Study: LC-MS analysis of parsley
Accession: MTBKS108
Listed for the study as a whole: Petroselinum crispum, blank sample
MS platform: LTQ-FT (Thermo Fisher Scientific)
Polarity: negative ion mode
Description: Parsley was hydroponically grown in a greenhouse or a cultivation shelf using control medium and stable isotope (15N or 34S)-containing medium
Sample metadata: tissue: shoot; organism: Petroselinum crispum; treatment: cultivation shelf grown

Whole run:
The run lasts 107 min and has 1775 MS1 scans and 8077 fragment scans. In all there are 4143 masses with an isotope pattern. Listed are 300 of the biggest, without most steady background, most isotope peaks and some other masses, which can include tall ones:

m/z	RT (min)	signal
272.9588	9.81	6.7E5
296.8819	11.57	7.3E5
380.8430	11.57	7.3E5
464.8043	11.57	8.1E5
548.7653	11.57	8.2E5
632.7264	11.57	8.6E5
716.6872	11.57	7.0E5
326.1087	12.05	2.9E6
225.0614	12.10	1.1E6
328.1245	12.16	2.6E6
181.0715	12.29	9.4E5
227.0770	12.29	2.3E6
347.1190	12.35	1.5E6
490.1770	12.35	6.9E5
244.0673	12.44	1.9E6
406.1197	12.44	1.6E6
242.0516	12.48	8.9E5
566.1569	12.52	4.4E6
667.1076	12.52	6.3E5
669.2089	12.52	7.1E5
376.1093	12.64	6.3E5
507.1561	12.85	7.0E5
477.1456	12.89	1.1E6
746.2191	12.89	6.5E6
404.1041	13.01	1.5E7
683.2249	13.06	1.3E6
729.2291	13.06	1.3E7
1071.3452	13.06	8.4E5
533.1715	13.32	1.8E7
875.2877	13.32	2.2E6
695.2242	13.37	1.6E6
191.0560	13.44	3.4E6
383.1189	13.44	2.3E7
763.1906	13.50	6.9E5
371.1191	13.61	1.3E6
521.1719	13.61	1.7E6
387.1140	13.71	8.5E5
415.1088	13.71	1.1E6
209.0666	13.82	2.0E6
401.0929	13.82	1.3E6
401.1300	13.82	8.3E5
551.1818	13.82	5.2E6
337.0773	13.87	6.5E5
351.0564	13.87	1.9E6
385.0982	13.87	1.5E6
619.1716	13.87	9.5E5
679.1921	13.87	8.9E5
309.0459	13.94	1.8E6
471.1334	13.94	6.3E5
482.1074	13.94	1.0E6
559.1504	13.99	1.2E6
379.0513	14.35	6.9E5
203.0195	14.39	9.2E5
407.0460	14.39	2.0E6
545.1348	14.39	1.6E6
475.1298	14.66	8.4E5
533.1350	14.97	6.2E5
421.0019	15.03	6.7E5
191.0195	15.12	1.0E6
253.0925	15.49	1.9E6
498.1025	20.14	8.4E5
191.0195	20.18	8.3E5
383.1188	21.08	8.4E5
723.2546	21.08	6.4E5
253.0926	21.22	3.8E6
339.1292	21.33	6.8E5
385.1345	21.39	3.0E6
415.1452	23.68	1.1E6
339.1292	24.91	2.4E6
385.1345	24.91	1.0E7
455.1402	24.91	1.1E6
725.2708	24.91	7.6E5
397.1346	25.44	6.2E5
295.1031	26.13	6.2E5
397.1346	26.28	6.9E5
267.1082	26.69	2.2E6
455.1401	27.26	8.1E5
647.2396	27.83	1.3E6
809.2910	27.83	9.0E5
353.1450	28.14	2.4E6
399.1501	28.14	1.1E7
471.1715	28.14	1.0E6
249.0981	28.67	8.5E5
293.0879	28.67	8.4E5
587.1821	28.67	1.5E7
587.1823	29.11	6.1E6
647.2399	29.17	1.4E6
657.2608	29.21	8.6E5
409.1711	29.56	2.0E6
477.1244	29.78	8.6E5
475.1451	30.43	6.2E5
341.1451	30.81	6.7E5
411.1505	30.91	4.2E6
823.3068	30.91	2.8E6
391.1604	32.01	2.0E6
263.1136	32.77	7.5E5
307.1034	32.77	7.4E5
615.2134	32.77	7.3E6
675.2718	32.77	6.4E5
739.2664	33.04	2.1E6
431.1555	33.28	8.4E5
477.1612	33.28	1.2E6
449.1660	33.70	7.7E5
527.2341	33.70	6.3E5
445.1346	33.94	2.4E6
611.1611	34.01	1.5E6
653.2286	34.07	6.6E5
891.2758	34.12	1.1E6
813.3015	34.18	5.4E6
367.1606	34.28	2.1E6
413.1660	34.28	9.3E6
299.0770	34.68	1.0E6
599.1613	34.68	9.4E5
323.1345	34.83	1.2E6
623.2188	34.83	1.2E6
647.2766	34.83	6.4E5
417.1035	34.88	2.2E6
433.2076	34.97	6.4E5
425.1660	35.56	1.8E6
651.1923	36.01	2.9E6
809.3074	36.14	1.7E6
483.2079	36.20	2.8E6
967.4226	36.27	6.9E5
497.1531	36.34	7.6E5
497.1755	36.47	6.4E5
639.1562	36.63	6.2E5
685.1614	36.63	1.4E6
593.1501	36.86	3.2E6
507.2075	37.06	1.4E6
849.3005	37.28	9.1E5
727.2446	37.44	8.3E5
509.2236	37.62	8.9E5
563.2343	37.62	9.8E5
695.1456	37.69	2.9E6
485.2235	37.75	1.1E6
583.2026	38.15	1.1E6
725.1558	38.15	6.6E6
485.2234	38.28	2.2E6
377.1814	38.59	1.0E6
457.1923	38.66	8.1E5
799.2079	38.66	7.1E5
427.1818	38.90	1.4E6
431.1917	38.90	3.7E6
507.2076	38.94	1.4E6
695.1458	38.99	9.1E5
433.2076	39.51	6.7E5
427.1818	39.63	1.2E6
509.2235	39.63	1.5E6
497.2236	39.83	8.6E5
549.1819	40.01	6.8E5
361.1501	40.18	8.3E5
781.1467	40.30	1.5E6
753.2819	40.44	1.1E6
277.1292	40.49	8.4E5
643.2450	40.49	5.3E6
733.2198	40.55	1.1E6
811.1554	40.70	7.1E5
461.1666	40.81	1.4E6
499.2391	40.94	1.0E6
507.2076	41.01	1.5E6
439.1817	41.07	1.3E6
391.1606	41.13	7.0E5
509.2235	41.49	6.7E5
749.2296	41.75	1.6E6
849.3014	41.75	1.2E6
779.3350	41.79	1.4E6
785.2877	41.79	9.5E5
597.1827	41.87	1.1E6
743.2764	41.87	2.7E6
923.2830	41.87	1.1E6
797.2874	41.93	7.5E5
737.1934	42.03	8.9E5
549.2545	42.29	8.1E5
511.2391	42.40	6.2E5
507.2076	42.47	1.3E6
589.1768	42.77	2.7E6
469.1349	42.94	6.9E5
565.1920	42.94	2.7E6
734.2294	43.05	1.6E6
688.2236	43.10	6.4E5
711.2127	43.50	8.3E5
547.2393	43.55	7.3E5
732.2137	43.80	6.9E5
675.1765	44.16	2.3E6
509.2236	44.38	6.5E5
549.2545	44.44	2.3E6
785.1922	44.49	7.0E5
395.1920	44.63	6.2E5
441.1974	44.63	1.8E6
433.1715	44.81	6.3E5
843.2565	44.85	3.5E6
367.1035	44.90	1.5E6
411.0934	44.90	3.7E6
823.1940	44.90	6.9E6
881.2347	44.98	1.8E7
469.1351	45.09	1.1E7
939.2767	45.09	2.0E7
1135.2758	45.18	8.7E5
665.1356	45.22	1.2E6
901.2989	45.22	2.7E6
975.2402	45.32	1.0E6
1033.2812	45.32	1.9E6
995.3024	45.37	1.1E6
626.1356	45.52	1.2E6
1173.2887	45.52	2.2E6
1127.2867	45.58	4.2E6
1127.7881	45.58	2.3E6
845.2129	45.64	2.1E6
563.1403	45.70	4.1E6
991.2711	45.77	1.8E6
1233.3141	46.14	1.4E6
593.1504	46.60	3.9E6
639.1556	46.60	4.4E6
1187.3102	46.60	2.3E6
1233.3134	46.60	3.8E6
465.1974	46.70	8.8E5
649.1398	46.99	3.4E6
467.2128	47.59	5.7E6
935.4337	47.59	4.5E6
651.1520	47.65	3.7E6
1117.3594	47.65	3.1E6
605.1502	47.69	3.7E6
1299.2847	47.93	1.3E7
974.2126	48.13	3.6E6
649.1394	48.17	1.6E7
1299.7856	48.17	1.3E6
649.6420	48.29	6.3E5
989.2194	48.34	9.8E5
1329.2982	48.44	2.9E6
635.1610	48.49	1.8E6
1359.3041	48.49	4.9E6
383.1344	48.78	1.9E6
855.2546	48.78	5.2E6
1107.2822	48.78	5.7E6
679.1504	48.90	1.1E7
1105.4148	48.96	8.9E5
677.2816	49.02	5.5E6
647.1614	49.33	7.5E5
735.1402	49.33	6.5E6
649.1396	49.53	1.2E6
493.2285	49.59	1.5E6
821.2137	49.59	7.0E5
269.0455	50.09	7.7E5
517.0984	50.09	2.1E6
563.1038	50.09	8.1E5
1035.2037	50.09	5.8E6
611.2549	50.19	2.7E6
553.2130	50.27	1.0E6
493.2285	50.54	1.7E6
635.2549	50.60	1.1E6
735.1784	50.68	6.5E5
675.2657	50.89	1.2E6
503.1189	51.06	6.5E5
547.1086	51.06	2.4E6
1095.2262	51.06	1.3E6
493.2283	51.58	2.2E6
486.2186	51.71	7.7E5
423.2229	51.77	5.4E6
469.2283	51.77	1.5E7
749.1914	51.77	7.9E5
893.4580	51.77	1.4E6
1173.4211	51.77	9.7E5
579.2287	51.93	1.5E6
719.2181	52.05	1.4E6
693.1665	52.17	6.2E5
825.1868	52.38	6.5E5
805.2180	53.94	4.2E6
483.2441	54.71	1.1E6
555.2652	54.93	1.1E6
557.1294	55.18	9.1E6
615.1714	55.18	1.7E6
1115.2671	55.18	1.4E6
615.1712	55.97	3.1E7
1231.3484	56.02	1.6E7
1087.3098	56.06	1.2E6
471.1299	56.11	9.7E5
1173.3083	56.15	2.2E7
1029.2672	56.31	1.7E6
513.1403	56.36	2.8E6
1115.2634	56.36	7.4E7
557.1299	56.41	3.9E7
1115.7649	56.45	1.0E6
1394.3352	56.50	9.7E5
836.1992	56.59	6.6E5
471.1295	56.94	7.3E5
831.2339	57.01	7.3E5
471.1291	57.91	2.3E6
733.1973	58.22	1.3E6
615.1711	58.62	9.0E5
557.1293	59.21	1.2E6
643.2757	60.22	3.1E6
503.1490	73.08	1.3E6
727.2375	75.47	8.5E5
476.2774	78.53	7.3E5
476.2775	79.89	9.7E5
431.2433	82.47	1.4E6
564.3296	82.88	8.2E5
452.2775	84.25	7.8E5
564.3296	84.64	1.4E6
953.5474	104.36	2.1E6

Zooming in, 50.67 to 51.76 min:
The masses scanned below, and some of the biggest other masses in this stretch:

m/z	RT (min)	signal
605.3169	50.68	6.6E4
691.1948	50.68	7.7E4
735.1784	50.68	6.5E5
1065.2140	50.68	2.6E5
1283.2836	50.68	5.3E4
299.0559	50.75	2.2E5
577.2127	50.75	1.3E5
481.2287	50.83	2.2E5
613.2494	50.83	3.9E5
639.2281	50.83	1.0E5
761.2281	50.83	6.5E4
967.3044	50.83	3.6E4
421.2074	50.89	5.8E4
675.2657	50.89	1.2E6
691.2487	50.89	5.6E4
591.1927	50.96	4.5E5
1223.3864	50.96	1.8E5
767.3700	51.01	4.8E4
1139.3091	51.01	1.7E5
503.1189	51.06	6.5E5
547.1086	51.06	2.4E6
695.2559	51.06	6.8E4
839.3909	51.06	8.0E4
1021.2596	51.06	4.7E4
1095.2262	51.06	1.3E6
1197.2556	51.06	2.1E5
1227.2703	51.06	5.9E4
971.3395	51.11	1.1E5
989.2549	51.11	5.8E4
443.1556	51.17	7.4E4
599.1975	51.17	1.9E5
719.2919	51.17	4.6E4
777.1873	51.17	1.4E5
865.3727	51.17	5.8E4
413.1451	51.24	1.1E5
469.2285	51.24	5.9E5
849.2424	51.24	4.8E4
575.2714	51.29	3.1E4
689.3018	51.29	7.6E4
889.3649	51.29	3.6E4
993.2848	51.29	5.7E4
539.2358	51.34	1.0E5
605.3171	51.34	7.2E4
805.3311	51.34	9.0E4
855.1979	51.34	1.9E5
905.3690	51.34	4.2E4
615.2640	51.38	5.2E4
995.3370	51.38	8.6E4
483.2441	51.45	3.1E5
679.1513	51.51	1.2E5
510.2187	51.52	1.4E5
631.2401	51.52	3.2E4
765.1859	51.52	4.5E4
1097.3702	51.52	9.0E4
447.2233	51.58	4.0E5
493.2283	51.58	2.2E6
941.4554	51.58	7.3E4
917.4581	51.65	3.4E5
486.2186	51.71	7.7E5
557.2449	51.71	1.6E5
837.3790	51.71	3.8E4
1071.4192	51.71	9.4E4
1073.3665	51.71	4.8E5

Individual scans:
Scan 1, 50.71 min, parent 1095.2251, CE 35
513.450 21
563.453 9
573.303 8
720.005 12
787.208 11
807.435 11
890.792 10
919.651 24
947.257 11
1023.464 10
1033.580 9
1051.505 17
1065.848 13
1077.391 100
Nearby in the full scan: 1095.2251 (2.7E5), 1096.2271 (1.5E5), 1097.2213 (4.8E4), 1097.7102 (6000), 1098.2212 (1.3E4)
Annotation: Best ion formula, uncertain: C50H47O28-. Some main peaks are unassigned, so the spectrum may be mixed.

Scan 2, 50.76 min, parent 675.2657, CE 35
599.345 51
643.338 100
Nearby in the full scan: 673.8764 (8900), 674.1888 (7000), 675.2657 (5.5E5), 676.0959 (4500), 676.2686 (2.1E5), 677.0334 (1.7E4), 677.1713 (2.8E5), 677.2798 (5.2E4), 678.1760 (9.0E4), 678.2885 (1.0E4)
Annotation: Best ion formula, uncertain: C34H43O14-. Some main peaks are unassigned, so the spectrum may be mixed.

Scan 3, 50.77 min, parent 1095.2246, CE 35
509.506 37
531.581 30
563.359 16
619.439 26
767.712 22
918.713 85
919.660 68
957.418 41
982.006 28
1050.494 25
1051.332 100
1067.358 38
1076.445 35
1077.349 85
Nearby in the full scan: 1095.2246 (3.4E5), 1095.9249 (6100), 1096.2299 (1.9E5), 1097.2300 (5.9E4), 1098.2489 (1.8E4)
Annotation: Best ion formula, uncertain: C50H47O28-. Some main peaks are unassigned, so the spectrum may be mixed.

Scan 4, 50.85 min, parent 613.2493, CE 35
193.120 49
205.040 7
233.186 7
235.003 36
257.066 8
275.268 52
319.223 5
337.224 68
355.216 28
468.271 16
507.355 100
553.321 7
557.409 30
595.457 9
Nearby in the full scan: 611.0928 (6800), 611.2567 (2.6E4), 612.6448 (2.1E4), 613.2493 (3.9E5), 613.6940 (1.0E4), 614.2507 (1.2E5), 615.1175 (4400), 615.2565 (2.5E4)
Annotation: Best ion formula, uncertain: C29H32F3N8O4-. This scan alone may not settle the call.

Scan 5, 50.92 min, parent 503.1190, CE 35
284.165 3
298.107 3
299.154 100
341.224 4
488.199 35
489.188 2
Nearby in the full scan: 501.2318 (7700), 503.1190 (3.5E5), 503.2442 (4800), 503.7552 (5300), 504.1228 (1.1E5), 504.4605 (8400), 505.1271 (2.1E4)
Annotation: Best ion formula, uncertain: C24H23O12-. This scan alone may not settle the call. Some main peaks are unassigned, so the spectrum may be mixed.

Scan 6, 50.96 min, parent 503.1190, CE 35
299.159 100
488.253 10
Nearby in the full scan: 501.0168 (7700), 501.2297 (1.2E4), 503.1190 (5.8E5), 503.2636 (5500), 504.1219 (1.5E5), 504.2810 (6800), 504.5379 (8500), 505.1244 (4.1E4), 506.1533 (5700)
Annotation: Best ion formula, uncertain: C24H23O12-. This scan alone may not settle the call. Some main peaks are unassigned, so the spectrum may be mixed.

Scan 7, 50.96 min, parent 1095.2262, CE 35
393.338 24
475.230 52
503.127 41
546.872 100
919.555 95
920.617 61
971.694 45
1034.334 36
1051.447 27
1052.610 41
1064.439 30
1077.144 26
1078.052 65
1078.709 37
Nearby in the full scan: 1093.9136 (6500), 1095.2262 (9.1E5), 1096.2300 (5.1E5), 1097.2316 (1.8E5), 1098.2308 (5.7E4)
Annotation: Best ion formula, uncertain: C50H47O28-. Some main peaks are unassigned, so the spectrum may be mixed.

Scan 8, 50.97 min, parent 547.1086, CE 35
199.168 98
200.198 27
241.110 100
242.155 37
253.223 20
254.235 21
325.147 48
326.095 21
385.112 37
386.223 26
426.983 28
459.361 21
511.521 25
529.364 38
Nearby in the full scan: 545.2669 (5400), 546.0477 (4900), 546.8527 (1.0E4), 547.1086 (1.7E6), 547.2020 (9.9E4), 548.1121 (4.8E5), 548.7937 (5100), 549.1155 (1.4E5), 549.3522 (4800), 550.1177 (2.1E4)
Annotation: Ion formula C25H23O14-; adduct and structure open. This scan alone may not settle the call. Some main peaks are unassigned, so the spectrum may be mixed.

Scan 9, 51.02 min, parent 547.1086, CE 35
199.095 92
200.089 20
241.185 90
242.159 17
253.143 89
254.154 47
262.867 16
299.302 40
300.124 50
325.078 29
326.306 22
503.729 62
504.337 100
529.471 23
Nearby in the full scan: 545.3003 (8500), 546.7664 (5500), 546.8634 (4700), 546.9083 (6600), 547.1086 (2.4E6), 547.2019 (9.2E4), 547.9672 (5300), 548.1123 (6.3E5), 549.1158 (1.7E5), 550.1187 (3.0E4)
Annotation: Ion formula C25H23O14-; adduct and structure open. This scan alone may not settle the call. Some main peaks are unassigned, so the spectrum may be mixed.

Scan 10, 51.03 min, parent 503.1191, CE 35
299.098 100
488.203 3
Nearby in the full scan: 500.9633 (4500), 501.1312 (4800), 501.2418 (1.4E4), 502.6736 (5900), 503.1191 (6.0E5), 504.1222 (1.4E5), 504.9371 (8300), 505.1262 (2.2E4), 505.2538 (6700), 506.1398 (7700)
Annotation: Best ion formula, uncertain: C24H23O12-.

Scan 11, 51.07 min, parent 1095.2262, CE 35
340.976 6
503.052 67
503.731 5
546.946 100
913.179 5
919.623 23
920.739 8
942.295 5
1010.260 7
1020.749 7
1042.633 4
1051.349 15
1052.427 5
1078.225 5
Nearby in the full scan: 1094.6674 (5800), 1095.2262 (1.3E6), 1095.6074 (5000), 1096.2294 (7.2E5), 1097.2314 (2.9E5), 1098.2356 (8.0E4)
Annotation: Best ion formula, uncertain: C50H47O28-. Some main peaks are unassigned, so the spectrum may be mixed.

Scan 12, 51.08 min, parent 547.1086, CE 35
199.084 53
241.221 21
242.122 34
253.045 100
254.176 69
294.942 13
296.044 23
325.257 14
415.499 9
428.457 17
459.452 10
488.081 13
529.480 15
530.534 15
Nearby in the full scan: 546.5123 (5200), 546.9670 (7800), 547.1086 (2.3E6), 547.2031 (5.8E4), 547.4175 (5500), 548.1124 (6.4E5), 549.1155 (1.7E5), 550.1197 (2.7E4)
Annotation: Ion formula C25H23O14-; adduct and structure open. This scan alone may not settle the call. Some main peaks are unassigned, so the spectrum may be mixed.

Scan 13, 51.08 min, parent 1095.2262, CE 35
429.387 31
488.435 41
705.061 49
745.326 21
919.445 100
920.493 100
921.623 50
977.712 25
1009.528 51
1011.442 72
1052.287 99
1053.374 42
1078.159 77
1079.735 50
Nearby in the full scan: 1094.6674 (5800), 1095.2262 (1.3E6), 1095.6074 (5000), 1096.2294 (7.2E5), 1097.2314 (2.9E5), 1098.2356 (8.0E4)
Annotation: Best ion formula, uncertain: C50H47O28-. Some main peaks are unassigned, so the spectrum may be mixed.

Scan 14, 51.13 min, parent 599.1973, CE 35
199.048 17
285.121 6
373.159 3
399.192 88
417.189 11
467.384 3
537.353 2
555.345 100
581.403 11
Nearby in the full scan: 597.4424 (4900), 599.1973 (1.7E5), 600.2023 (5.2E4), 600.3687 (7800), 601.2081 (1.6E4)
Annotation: Best ion formula, uncertain: C27H35O15-. This scan alone may not settle the call. Some main peaks are unassigned, so the spectrum may be mixed.

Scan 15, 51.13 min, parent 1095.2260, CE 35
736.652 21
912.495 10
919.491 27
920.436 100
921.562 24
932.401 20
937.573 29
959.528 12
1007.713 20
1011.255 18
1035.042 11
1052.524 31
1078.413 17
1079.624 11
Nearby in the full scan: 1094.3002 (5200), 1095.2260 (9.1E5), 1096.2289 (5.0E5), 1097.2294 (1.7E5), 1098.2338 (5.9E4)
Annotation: Best ion formula, uncertain: C50H47O28-. Some main peaks are unassigned, so the spectrum may be mixed.

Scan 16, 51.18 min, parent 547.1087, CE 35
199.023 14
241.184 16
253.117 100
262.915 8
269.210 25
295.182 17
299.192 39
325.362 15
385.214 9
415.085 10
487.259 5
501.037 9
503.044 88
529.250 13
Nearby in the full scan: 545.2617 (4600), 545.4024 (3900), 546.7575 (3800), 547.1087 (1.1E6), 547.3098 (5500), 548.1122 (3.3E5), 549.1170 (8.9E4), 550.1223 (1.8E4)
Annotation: Ion formula C25H23O14-; adduct and structure open. This scan alone may not settle the call. Some main peaks are unassigned, so the spectrum may be mixed.

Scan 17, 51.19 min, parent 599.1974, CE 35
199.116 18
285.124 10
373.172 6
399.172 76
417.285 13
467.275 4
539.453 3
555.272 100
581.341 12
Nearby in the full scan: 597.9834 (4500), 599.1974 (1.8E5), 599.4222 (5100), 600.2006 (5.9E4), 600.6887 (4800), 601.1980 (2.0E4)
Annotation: Best ion formula, uncertain: C27H35O15-. This scan alone may not settle the call. Some main peaks are unassigned, so the spectrum may be mixed.

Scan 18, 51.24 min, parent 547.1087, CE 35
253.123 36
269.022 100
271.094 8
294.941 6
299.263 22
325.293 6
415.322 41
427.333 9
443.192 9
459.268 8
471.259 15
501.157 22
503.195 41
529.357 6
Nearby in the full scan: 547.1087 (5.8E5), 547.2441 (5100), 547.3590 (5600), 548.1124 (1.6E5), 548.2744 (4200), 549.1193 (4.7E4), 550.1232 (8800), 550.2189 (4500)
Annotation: Ion formula C25H23O14-; adduct and structure open. This scan alone may not settle the call. Some main peaks are unassigned, so the spectrum may be mixed.

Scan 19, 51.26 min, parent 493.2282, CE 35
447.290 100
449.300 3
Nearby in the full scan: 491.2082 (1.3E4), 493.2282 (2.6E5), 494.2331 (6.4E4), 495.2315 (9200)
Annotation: Best ion formula, uncertain: C22H37O12-. This scan alone may not settle the call. Some main peaks are unassigned, so the spectrum may be mixed.

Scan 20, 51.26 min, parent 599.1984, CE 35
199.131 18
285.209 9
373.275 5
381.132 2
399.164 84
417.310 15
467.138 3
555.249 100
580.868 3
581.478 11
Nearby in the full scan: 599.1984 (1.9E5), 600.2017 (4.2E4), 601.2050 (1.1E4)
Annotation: Best ion formula, uncertain: C27H35O15-. This scan alone may not settle the call. Some main peaks are unassigned, so the spectrum may be mixed.

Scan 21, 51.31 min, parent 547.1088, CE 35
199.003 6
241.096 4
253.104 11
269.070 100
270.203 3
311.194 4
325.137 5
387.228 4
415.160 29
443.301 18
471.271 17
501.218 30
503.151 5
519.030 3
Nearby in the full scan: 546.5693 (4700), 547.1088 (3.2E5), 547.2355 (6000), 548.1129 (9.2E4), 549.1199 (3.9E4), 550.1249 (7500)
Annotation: Ion formula C25H23O14-; adduct and structure open. This scan alone may not settle the call. Some main peaks are unassigned, so the spectrum may be mixed.

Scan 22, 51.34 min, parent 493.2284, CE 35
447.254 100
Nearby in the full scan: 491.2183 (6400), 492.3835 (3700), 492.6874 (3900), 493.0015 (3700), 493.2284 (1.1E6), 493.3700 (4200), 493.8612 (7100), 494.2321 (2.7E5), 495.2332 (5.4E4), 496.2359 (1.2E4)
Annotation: Best ion formula, uncertain: C22H37O12-. This scan alone may not settle the call. Some main peaks are unassigned, so the spectrum may be mixed.

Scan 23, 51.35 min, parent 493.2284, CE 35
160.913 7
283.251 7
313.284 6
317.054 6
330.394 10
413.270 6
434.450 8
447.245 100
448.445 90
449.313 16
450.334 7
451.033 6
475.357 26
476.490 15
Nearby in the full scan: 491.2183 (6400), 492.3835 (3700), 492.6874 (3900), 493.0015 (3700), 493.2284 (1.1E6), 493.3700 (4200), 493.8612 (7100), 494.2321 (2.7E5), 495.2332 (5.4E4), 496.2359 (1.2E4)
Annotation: Best ion formula, uncertain: C22H37O12-. This scan alone may not settle the call. Some main peaks are unassigned, so the spectrum may be mixed.

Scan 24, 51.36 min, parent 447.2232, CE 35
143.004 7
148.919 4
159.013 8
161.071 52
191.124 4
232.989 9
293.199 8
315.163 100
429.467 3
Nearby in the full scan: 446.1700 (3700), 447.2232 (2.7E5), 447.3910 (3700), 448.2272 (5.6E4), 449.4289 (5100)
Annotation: Comes out with scan 19, and together they fit one molecule, C21H36O10, as [M+HCOO]- there and [M-H]- here. The ion is then C21H35O10-.

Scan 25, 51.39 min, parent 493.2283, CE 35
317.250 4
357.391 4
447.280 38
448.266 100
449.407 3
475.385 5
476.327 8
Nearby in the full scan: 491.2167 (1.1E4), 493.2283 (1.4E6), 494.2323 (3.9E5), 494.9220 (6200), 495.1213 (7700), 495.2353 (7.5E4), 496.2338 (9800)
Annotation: Best ion formula, uncertain: C22H37O12-. This scan alone may not settle the call. Some main peaks are unassigned, so the spectrum may be mixed.

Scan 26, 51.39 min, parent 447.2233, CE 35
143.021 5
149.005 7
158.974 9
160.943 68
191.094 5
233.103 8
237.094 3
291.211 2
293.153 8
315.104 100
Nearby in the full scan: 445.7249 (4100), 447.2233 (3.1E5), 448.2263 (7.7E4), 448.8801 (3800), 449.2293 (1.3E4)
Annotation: Appears at about the same time as scan 19, and the two masses fit one molecule, C21H36O10, as [M+HCOO]- there and [M-H]- here. That would make the ion C21H35O10-.

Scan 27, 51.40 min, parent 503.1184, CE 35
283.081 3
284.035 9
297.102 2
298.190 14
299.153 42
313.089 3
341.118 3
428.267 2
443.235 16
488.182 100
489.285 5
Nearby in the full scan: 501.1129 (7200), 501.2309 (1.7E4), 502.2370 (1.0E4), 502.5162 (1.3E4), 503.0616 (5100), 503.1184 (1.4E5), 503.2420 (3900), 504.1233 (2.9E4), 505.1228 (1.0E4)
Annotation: Ion formula C24H23O12-; adduct and structure open. This scan alone may not settle the call. Some main peaks are unassigned, so the spectrum may be mixed.

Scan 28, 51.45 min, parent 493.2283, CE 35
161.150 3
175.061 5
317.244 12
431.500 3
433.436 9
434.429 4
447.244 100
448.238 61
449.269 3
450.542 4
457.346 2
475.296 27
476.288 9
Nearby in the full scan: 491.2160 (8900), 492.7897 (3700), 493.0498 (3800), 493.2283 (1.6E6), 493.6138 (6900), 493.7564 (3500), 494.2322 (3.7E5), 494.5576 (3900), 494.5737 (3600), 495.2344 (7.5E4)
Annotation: Best ion formula, uncertain: C22H37O12-. This scan alone may not settle the call. Some main peaks are unassigned, so the spectrum may be mixed.

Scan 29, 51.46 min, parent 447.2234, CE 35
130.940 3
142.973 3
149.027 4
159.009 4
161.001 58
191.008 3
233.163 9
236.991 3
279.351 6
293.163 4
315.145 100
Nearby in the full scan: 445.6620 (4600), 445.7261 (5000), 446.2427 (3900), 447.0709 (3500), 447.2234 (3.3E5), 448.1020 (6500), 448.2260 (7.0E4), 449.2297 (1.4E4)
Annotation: Appears at about the same time as scan 19, and together they fit one molecule, C21H36O10, as [M+HCOO]- there and [M-H]- here. The ion is then C21H35O10-.

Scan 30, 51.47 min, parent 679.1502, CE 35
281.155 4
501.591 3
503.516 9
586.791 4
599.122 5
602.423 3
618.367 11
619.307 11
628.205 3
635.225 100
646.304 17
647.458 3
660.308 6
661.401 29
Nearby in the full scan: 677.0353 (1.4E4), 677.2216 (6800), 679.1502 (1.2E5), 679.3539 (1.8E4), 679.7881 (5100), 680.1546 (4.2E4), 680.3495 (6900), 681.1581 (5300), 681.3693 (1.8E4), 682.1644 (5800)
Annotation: Best ion formula, uncertain: C30H31O18-. Some main peaks are unassigned, so the spectrum may be mixed.

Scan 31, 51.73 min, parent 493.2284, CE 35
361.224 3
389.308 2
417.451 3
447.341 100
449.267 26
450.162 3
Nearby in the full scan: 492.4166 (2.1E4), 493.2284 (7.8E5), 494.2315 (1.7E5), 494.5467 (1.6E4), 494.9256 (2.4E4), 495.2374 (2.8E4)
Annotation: Ion formula C22H37O12-; adduct and structure open. Another ion of the same compound would help confirm this. Some main peaks are unassigned, so the spectrum may be mixed.

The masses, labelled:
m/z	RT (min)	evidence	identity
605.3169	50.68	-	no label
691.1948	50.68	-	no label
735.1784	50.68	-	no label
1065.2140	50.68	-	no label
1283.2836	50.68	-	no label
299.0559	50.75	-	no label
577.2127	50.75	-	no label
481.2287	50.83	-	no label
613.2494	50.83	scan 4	tentatively C29H32F3N8O4-
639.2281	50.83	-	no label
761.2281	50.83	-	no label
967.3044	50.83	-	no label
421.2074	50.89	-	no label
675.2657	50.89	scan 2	tentatively C34H43O14- (the spectrum may be mixed)
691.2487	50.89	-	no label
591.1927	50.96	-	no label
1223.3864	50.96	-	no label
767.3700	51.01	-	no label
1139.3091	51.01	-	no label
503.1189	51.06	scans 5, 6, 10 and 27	tentatively C24H23O12- (the spectrum may be mixed)
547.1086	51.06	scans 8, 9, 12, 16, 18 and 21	probably C25H23O14- (the spectrum may be mixed)
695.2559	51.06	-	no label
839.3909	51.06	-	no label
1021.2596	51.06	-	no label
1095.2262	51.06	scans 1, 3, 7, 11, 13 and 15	tentatively C50H47O28- (the spectrum may be mixed)
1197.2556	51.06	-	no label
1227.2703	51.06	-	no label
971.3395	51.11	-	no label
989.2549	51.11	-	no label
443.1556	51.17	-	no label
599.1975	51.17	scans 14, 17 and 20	tentatively C27H35O15- (the spectrum may be mixed)
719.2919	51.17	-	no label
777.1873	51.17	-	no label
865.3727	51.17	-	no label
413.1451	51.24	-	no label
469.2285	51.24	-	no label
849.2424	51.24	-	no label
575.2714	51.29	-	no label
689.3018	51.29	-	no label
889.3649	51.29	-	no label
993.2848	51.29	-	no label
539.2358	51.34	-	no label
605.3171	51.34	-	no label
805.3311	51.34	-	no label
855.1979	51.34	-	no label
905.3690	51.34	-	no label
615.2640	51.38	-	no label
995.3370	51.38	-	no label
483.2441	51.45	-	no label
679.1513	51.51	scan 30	tentatively C30H31O18- (the spectrum may be mixed)
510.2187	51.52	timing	probably [M+NO3]- of the molecule that gives 493.2283 (tentatively C21H36O10)
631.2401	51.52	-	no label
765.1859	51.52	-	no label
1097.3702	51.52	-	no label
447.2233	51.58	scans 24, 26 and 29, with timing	probably [M-H]- of the molecule that gives 493.2283 (tentatively C21H36O10)
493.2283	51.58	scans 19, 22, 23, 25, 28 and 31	tentatively C22H37O12- (the spectrum may be mixed), which with 447.2233 and 510.2187 fits [M+HCOO]- of C21H36O10
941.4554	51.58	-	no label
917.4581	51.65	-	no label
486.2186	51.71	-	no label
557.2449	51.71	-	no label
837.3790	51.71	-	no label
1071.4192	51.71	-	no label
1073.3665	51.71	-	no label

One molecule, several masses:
- At 51.58 min, 3 masses probably come from one molecule, C21H36O10: 493.2283 [M+HCOO]-, 447.2233 [M-H]- and 510.2187 [M+NO3]-.